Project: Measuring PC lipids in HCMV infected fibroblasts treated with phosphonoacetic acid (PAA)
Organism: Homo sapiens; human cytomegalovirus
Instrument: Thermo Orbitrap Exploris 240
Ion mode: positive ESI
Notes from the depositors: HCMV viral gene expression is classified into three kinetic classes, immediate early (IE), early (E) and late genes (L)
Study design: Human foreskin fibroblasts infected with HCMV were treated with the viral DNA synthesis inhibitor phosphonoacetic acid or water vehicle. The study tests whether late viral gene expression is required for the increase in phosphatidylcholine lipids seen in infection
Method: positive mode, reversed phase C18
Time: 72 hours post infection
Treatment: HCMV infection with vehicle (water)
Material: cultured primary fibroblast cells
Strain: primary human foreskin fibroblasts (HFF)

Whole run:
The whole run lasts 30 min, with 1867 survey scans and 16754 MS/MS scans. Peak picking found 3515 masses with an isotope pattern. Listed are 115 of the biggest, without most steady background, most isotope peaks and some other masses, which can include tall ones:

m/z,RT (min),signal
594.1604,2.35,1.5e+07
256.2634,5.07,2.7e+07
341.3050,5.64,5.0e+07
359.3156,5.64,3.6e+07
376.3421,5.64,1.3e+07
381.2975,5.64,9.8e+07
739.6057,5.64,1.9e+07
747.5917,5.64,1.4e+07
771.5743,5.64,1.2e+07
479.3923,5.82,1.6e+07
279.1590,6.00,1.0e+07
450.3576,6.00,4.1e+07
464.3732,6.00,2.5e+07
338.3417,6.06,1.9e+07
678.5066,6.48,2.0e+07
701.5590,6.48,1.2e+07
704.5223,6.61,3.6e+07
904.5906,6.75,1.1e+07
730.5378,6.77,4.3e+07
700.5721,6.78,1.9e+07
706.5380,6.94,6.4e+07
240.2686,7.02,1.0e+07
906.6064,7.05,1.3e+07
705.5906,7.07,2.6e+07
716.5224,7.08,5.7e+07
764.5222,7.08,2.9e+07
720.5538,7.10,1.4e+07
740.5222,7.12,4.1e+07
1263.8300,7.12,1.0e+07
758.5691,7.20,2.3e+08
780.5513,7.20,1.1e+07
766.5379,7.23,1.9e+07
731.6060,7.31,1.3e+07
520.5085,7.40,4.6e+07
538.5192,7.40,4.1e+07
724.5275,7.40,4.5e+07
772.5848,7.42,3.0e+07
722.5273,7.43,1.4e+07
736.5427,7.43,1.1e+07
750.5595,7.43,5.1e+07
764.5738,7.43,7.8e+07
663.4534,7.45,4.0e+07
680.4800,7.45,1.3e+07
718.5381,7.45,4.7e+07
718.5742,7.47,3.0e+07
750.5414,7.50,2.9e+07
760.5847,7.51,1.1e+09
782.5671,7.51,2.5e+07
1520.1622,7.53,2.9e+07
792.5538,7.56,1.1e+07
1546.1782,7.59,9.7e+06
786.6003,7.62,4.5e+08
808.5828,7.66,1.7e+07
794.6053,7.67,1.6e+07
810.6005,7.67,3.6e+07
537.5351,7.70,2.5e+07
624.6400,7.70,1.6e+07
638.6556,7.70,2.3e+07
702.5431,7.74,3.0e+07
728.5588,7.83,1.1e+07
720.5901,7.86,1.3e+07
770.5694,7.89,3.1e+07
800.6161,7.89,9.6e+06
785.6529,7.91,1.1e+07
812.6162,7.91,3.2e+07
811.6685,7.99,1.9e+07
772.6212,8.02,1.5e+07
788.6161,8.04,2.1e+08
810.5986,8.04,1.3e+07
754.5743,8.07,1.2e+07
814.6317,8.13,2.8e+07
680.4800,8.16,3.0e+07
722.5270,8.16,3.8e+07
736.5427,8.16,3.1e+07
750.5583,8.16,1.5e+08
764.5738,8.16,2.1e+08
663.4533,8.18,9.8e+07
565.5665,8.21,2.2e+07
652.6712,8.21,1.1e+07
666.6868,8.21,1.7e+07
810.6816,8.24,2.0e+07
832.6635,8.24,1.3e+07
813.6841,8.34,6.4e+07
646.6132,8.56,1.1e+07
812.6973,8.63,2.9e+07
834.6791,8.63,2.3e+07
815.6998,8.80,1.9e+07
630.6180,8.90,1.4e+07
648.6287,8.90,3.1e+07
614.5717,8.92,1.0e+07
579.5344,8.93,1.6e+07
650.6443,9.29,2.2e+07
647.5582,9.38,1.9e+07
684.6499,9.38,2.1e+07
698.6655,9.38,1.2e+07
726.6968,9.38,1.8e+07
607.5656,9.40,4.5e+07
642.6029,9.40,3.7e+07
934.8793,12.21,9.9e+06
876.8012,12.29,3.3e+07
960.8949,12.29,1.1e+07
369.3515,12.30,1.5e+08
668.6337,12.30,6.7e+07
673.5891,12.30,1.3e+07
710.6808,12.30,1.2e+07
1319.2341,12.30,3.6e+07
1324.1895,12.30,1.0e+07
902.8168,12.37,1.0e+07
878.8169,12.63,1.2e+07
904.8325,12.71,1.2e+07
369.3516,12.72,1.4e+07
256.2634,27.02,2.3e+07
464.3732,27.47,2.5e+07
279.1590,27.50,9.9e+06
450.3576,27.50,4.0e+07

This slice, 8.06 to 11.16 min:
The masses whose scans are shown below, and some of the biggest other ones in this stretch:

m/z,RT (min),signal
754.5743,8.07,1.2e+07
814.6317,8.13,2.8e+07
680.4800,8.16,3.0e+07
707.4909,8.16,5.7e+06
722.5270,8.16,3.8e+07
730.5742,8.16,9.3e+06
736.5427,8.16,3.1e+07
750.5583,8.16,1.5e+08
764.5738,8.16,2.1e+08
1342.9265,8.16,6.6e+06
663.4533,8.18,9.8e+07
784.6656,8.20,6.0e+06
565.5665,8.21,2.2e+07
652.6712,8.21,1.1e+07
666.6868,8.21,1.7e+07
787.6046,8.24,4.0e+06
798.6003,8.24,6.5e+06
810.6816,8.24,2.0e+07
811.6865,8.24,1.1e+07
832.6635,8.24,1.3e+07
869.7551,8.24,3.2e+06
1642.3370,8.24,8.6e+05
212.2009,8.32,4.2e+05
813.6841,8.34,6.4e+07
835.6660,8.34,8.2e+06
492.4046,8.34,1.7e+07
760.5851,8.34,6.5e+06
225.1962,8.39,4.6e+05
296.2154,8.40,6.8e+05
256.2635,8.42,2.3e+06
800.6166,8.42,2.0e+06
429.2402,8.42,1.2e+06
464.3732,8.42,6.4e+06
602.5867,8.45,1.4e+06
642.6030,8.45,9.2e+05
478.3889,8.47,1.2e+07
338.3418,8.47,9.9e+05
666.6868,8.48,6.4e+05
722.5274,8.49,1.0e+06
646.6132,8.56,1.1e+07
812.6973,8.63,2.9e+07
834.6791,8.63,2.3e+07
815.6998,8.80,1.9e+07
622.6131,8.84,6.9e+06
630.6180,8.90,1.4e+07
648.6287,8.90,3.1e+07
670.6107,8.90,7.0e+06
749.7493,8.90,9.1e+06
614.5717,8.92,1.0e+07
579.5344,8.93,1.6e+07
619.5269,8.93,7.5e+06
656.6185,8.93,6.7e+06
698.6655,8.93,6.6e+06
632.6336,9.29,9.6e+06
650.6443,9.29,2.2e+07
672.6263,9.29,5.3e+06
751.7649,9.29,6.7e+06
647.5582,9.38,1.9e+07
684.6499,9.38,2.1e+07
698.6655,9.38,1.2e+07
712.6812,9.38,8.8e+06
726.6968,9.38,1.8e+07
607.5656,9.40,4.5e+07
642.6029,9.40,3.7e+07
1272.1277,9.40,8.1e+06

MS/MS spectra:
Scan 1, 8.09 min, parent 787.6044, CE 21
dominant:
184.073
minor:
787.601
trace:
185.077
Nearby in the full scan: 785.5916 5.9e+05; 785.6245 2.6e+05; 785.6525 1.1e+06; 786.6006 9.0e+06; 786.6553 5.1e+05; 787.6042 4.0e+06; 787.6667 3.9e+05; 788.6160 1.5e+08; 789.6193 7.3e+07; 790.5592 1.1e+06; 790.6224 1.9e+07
Ion formula C44H85NO8P+; adduct and structure open. Likely class: Glycerophospholipids. What was isolated is the M+1 isotope of that ion.

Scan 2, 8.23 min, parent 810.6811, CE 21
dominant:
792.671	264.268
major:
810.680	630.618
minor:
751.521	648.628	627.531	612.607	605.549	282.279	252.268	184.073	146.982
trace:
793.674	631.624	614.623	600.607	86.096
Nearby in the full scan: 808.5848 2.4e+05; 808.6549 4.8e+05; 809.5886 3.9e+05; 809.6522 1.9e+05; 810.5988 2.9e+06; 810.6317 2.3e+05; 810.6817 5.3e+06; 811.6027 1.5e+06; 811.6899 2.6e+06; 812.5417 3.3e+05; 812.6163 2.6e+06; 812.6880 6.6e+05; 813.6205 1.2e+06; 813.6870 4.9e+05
HexCer 18:1;O2/24:1, C48H91NO8, [M+H]+; hexosylceramide by its class-specific fragments.
Peaks:
  810.680 = C48H92NO8+ (precursor)
  792.671 = C48H90NO7+ (H2O lost)
  648.628 = C42H82NO3+
  630.618 = C42H80NO2+
  614.623 = C42H80NO+
  612.607 = C42H78NO+
  605.549 = C39H73O4+
  600.607 = C41H78NO+
  282.279 = C18H36NO+
  264.268 = C18H34N+
  252.268 = C17H34N+

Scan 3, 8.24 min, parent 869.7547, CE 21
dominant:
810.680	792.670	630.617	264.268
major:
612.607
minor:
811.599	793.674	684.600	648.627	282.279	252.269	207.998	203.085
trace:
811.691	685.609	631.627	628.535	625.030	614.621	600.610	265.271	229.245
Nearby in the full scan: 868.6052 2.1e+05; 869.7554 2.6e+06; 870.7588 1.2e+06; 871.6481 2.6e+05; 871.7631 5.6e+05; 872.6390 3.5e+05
Likely the lipid HexCer 45:2;O2 (C51H97NO8, [M+NH4]+).
Peaks:
  810.680 = C48H92NO8+ (C3H9N lost)
  792.670 = C48H90NO7+
  648.627 = C42H82NO3+
  630.617 = C42H80NO2+
  282.279 = C18H36NO+
  264.268 = C18H34N+
  252.269 = C17H34N+
  203.085 = C16H11+

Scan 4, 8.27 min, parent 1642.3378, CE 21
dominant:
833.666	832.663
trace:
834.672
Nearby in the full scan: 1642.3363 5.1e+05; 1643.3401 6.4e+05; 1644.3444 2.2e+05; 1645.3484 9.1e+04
Elutes with scan 2, and together they fit one molecule, C48H91NO8, as [M+H]+ there and [2M+Na]+ here. The ion is then C96H182N2NaO16+.

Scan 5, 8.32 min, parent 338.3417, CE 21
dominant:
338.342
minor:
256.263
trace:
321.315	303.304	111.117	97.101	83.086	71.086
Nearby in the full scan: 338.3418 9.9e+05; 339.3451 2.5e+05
C22H44NO+; most likely C22H43NO as [M+H]+. No structure assigned.
Peaks:
  338.342 = C22H44NO+ (precursor)
  321.315 = C22H41O+ (NH3 lost)
  303.304 = C22H39+ (H2O + NH3 lost)
  256.263 = C16H34NO+ (C6H10 lost)
  111.117 = C8H15+
  97.101 = C7H13+
  83.086 = C6H11+
  71.086 = C5H11+
Ranked candidates for C22H43NO [M+H]+:
  N-cyclohexylhexadecanamide, CCCCCCCCCCCCCCCC(=O)NC1CCCCC1: 0.11
  other: 0.89

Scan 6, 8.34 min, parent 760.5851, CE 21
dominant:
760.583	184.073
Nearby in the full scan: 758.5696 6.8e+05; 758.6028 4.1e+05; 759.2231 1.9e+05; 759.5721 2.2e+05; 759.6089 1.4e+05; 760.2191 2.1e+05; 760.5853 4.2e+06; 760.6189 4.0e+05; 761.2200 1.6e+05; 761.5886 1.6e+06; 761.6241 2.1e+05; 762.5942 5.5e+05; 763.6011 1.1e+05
C42H83NO8P+; most likely C42H82NO8P as [M+H]+. No structure assigned. Likely class: Glycerophospholipids.
Peaks:
  760.583 = C42H83NO8P+ (precursor)
  184.073 = C5H15NO4P+

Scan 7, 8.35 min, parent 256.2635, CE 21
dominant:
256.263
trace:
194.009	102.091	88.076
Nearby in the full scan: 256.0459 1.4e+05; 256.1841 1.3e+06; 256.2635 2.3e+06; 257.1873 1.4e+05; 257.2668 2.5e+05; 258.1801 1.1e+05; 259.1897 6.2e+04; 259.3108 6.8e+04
Best ion formula, uncertain: C16H34NO+. May be an in-source fragment.

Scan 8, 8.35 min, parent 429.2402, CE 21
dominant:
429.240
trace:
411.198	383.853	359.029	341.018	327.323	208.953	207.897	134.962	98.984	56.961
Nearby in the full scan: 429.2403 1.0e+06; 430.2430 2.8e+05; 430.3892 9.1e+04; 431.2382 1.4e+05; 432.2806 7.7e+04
Reads as siloxane background ion. A better scan would help confirm this.

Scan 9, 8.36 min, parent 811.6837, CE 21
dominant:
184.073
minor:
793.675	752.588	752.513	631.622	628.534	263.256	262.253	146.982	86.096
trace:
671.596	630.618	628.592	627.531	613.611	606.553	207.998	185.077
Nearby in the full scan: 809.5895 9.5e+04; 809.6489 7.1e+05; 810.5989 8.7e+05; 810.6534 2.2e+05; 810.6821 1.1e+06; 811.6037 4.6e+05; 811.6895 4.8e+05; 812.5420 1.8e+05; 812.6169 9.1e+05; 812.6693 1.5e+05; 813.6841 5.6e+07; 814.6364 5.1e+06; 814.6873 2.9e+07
Losses from the precursor: H2O to 793.675.

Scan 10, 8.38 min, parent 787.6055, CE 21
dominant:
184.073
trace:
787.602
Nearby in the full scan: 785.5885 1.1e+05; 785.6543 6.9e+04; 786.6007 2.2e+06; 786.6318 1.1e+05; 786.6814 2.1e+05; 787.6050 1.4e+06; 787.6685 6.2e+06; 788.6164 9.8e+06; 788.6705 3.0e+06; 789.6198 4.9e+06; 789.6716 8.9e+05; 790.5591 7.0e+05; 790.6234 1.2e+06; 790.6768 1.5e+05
Ion formula C44H85NO8P+; adduct and structure open. Likely class: Glycerophospholipids. What was isolated is the M+1 isotope of that ion. The spectrum may be mixed.

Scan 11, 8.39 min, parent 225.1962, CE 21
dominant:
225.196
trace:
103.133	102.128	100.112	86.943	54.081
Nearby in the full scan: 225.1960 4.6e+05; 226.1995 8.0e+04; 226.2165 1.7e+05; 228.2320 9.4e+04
C13H25N2O+; most likely C13H24N2O as [M+H]+. No structure assigned.
Peaks:
  225.196 = C13H25N2O+ (precursor)
  102.128 = C6H16N+
  100.112 = C6H14N+
Ranked candidates for C13H24N2O [M+H]+:
  Dicyclohexylurea, O=C(NC1CCCCC1)NC1CCCCC1: 0.39
  other: 0.61

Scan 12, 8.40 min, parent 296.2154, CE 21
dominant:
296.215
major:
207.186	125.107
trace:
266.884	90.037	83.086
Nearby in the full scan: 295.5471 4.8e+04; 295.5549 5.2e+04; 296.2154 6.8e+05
Candidate ion formulas, none certain: C16H30N3S+ 0.86. Top candidate: [M+H]+ of C16H29N3S. Under C16H30N3S+: assigned product ions: 207.186 C13H23N2+, 125.107 C7H13N2+.

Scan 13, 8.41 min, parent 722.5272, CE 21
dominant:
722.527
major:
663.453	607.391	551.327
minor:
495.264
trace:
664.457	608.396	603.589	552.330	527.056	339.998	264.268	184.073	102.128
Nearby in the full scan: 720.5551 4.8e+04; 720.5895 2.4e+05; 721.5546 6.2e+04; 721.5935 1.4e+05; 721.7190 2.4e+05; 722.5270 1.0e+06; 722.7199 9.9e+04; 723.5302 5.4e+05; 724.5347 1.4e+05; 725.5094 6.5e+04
Candidate ion formulas, none certain: C45H73NO4P+ 0.49. Losses from the precursor: C3H9N to 663.453.

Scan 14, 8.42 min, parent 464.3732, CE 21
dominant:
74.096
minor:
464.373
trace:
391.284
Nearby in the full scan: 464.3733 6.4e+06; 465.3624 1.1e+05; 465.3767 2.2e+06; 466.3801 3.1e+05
Best ion formula, uncertain: C28H50NO4+.
Peaks:
  464.373 = C28H50NO4+ (precursor)
  74.096 = C4H12N+

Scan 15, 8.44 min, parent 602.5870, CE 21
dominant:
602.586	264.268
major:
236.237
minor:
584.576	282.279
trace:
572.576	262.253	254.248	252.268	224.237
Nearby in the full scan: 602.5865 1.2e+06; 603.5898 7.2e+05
Ion formula C40H76NO2+; adduct and structure open. Likely class: Sphingolipids.
Peaks:
  602.586 = C40H76NO2+ (precursor)
  584.576 = C40H74NO+ (H2O lost)
  572.576 = C39H74NO+ (CH2O lost)
  282.279 = C18H36NO+
  264.268 = C18H34N+
  254.248 = C16H32NO+
  252.268 = C17H34N+
  236.237 = C16H30N+
  224.237 = C15H30N+

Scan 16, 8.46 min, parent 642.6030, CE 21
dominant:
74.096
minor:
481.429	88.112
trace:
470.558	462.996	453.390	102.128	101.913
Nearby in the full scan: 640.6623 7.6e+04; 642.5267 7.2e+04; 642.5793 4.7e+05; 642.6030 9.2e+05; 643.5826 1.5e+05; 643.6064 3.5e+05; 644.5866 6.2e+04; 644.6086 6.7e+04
Ion formula C39H80NO5+; adduct and structure open.

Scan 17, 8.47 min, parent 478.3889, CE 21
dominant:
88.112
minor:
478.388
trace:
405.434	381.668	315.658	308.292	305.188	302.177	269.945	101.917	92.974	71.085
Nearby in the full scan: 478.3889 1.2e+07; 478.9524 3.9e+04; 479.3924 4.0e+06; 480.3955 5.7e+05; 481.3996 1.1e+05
Best ion formula, uncertain: C29H52NO4+. A better scan would help confirm this.
Peaks:
  478.388 = C29H52NO4+ (precursor)
  88.112 = C5H14N+
  71.085 = C5H11+

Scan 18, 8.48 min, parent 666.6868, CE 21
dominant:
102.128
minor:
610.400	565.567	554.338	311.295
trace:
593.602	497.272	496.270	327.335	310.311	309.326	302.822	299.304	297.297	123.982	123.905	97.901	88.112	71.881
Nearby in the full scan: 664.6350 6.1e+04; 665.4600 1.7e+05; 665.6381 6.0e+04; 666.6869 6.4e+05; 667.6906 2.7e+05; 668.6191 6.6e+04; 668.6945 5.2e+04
Candidate ion formulas, none certain: C42H88N3O2+ 0.30.

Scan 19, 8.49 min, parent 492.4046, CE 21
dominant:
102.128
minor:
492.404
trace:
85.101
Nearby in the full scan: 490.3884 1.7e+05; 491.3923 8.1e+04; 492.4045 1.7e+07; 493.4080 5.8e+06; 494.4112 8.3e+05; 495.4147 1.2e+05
Tentatively CCCCCCNC(=O)CCC(C)C1CCC2C3C(O)CC4CC(O)CCC4(C)C3CC(O)C12C (C30H53NO4, [M+H]+).
Peaks:
  492.404 = C30H54NO4+ (precursor)
  102.128 = C6H16N+
  85.101 = C6H13+
Ranked candidates for C30H53NO4 [M+H]+:
  CCCCCCNC(=O)CCC(C)C1CCC2C3C(O)CC4CC(O)CCC4(C)C3CC(O)C12C: 0.51
  CCCCCCNC(=O)CCC(C)C1CCC2C3C(O)C(O)C4CC(O)CCC4(C)C3CCC12C (in silico): 0.04
  other: 0.45

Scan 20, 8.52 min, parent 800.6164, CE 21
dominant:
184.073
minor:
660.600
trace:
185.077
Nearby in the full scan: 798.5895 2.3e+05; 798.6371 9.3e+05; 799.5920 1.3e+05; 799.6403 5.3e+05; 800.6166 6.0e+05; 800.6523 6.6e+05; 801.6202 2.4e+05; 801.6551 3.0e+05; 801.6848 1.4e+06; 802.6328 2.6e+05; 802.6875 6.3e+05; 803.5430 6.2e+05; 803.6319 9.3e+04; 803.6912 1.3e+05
C45H87NO8P+; most likely C45H86NO8P as [M+H]+. No structure assigned. Likely class: Glycerophospholipids.
Peaks:
  184.073 = C5H15NO4P+

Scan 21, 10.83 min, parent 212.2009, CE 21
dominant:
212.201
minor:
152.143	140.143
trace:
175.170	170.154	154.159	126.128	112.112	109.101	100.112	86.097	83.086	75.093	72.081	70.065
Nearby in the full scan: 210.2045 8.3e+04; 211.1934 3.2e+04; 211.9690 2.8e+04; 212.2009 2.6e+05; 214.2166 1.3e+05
Ion formula C13H26NO+; adduct and structure open.
Peaks:
  212.201 = C13H26NO+ (precursor)
  170.154 = C10H20NO+ (C3H6 lost)
  154.159 = C10H20N+ (C3H6O lost)
  152.143 = C10H18N+ (C3H8O lost)
  140.143 = C9H18N+ (C4H8O lost)
  126.128 = C8H16N+ (C5H10O lost)
  112.112 = C7H14N+
  109.101 = C8H13+
  100.112 = C6H14N+
  86.097 = C5H12N+
  83.086 = C6H11+
  72.081 = C4H10N+
  70.065 = C4H8N+

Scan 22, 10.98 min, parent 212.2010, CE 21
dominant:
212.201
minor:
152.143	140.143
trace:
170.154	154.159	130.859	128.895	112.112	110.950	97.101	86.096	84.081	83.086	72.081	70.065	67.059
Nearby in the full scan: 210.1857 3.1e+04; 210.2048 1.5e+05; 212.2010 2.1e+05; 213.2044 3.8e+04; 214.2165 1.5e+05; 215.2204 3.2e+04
Ion formula C13H26NO+; adduct and structure open.
Peaks:
  212.201 = C13H26NO+ (precursor)
  170.154 = C10H20NO+ (C3H6 lost)
  154.159 = C10H20N+ (C3H6O lost)
  152.143 = C10H18N+ (C3H8O lost)
  140.143 = C9H18N+ (C4H8O lost)
  112.112 = C7H14N+
  97.101 = C7H13+
  86.096 = C5H12N+
  84.081 = C5H10N+
  83.086 = C6H11+
  72.081 = C4H10N+
  70.065 = C4H8N+

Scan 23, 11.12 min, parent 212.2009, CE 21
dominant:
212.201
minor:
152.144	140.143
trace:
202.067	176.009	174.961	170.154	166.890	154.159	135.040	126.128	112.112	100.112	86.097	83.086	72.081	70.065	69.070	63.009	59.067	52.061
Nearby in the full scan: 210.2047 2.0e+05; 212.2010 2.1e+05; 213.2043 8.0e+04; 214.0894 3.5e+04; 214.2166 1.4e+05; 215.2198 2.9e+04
Losses from the precursor: C3H6 to 170.154.

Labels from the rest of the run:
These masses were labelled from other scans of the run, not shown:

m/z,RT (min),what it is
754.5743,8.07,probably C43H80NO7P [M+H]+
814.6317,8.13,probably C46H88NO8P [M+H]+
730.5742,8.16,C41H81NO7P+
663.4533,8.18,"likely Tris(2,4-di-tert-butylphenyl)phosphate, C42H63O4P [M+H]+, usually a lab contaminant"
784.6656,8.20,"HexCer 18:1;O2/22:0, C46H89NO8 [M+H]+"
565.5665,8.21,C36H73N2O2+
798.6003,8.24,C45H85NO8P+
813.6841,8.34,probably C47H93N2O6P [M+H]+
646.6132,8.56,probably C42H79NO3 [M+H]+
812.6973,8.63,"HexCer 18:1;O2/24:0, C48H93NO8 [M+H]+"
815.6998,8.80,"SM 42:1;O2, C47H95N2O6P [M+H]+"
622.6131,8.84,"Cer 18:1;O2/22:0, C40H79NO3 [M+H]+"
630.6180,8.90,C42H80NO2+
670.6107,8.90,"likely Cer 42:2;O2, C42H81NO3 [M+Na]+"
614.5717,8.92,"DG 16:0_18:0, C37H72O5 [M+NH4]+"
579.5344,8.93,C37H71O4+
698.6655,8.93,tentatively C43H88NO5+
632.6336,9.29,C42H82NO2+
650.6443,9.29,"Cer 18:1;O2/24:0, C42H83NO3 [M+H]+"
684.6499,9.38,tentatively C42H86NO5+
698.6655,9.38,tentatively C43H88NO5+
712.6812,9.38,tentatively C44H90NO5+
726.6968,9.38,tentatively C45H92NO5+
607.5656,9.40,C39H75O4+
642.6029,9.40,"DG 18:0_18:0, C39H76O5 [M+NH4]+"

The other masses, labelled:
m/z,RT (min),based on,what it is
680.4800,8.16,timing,"probably [M+NH4]+ of the molecule that gives 663.4533 (likely Tris(2,4-di-tert-butylphenyl)phosphate), usually a lab contaminant"
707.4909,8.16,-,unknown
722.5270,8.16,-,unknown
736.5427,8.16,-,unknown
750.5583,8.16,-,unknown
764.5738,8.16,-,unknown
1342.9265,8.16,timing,"probably [2M+NH4]+ of the molecule that gives 663.4533 (likely Tris(2,4-di-tert-butylphenyl)phosphate), usually a lab contaminant"
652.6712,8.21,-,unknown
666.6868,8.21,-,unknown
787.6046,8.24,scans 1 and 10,perhaps an isotope peak of C44H85NO8P+
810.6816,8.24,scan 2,"HexCer 18:1;O2/24:1, C48H91NO8 [M+H]+"
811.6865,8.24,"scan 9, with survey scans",probably an isotope peak of 810.6816
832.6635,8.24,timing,probably [M+Na]+ of the molecule that gives 810.6816 (HexCer 18:1;O2/24:1)
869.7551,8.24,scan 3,"likely HexCer 45:2;O2, C51H97NO8 [M+NH4]+"
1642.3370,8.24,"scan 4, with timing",probably [2M+Na]+ of the molecule that gives 810.6816 (HexCer 18:1;O2/24:1)
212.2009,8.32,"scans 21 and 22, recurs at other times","C13H26NO+ (perhaps background, or a peak's tail)"
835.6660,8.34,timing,probably [M+Na]+ of the molecule that gives 813.6841 (C47H93N2O6P)
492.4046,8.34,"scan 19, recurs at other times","tentatively CCCCCCNC(=O)CCC(C)C1CCC2C3C(O)CC4CC(O)CCC4(C)C3CC(O)C12C, C30H53NO4 [M+H]+ (perhaps background, or a peak's tail)"
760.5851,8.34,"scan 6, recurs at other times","probably C42H82NO8P [M+H]+ (perhaps background, or a peak's tail)"
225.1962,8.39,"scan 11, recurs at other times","probably C13H24N2O [M+H]+ (perhaps background, or a peak's tail)"
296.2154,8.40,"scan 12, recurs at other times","unknown (perhaps background, or a peak's tail)"
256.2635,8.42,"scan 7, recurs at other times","tentatively C16H34NO+ (perhaps background, or a peak's tail)"
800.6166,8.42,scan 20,probably C45H86NO8P [M+H]+
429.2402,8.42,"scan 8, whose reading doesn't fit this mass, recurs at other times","unknown (perhaps background, or a peak's tail)"
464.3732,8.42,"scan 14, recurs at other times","tentatively C28H50NO4+ (perhaps background, or a peak's tail)"
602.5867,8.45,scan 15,C40H76NO2+
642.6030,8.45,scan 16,C39H80NO5+
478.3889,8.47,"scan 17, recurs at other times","tentatively C29H52NO4+ (perhaps background, or a peak's tail)"
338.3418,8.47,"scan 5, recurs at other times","probably C22H43NO [M+H]+ (perhaps background, or a peak's tail)"
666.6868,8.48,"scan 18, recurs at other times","unknown (perhaps background, or a peak's tail)"
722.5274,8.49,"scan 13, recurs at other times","unknown (perhaps background, or a peak's tail)"
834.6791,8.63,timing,probably [M+Na]+ of the molecule that gives 812.6973 (HexCer 18:1;O2/24:0)
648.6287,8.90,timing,probably [M+H]+ of the molecule that gives 670.6107 (likely Cer 42:2;O2)
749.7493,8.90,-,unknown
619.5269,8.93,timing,probably [M+Na]+ of the molecule that gives 614.5717 (DG 16:0_18:0)
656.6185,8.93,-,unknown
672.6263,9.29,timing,probably [M+Na]+ of the molecule that gives 650.6443 (Cer 18:1;O2/24:0)
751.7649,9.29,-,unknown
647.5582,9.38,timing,probably [M+Na]+ of the molecule that gives 642.6029 (DG 18:0_18:0)
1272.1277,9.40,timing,probably [2M+Na]+ of the molecule that gives 642.6029 (DG 18:0_18:0)

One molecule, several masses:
- At 8.18 min, 3 masses probably come from one molecule, likely Tris(2,4-di-tert-butylphenyl)phosphate (C42H63O4P), usually a lab contaminant: 663.4533 [M+H]+, 680.4800 [M+NH4]+ and 1342.9265 [2M+NH4]+.
- At 8.24 min, 3 masses probably come from one molecule, HexCer 18:1;O2/24:1 (C48H91NO8): 810.6816 [M+H]+, 832.6635 [M+Na]+ and 1642.3370 [2M+Na]+.
- At 8.34 min, 2 masses probably come from one molecule, C47H93N2O6P: 813.6841 [M+H]+ and 835.6660 [M+Na]+.
- At 8.63 min, 2 masses probably come from one molecule, HexCer 18:1;O2/24:0 (C48H93NO8): 812.6973 [M+H]+ and 834.6791 [M+Na]+.
- At 8.90 min, 2 masses probably come from one molecule, likely Cer 42:2;O2 (C42H81NO3): 670.6107 [M+Na]+ and 648.6287 [M+H]+.
- At 8.92 min, 2 masses probably come from one molecule, DG 16:0_18:0 (C37H72O5): 614.5717 [M+NH4]+ and 619.5269 [M+Na]+.
- At 9.29 min, 2 masses probably come from one molecule, Cer 18:1;O2/24:0 (C42H83NO3): 650.6443 [M+H]+ and 672.6263 [M+Na]+.
- At 9.40 min, 3 masses probably come from one molecule, DG 18:0_18:0 (C39H76O5): 642.6029 [M+NH4]+, 647.5582 [M+Na]+ and 1272.1277 [2M+Na]+.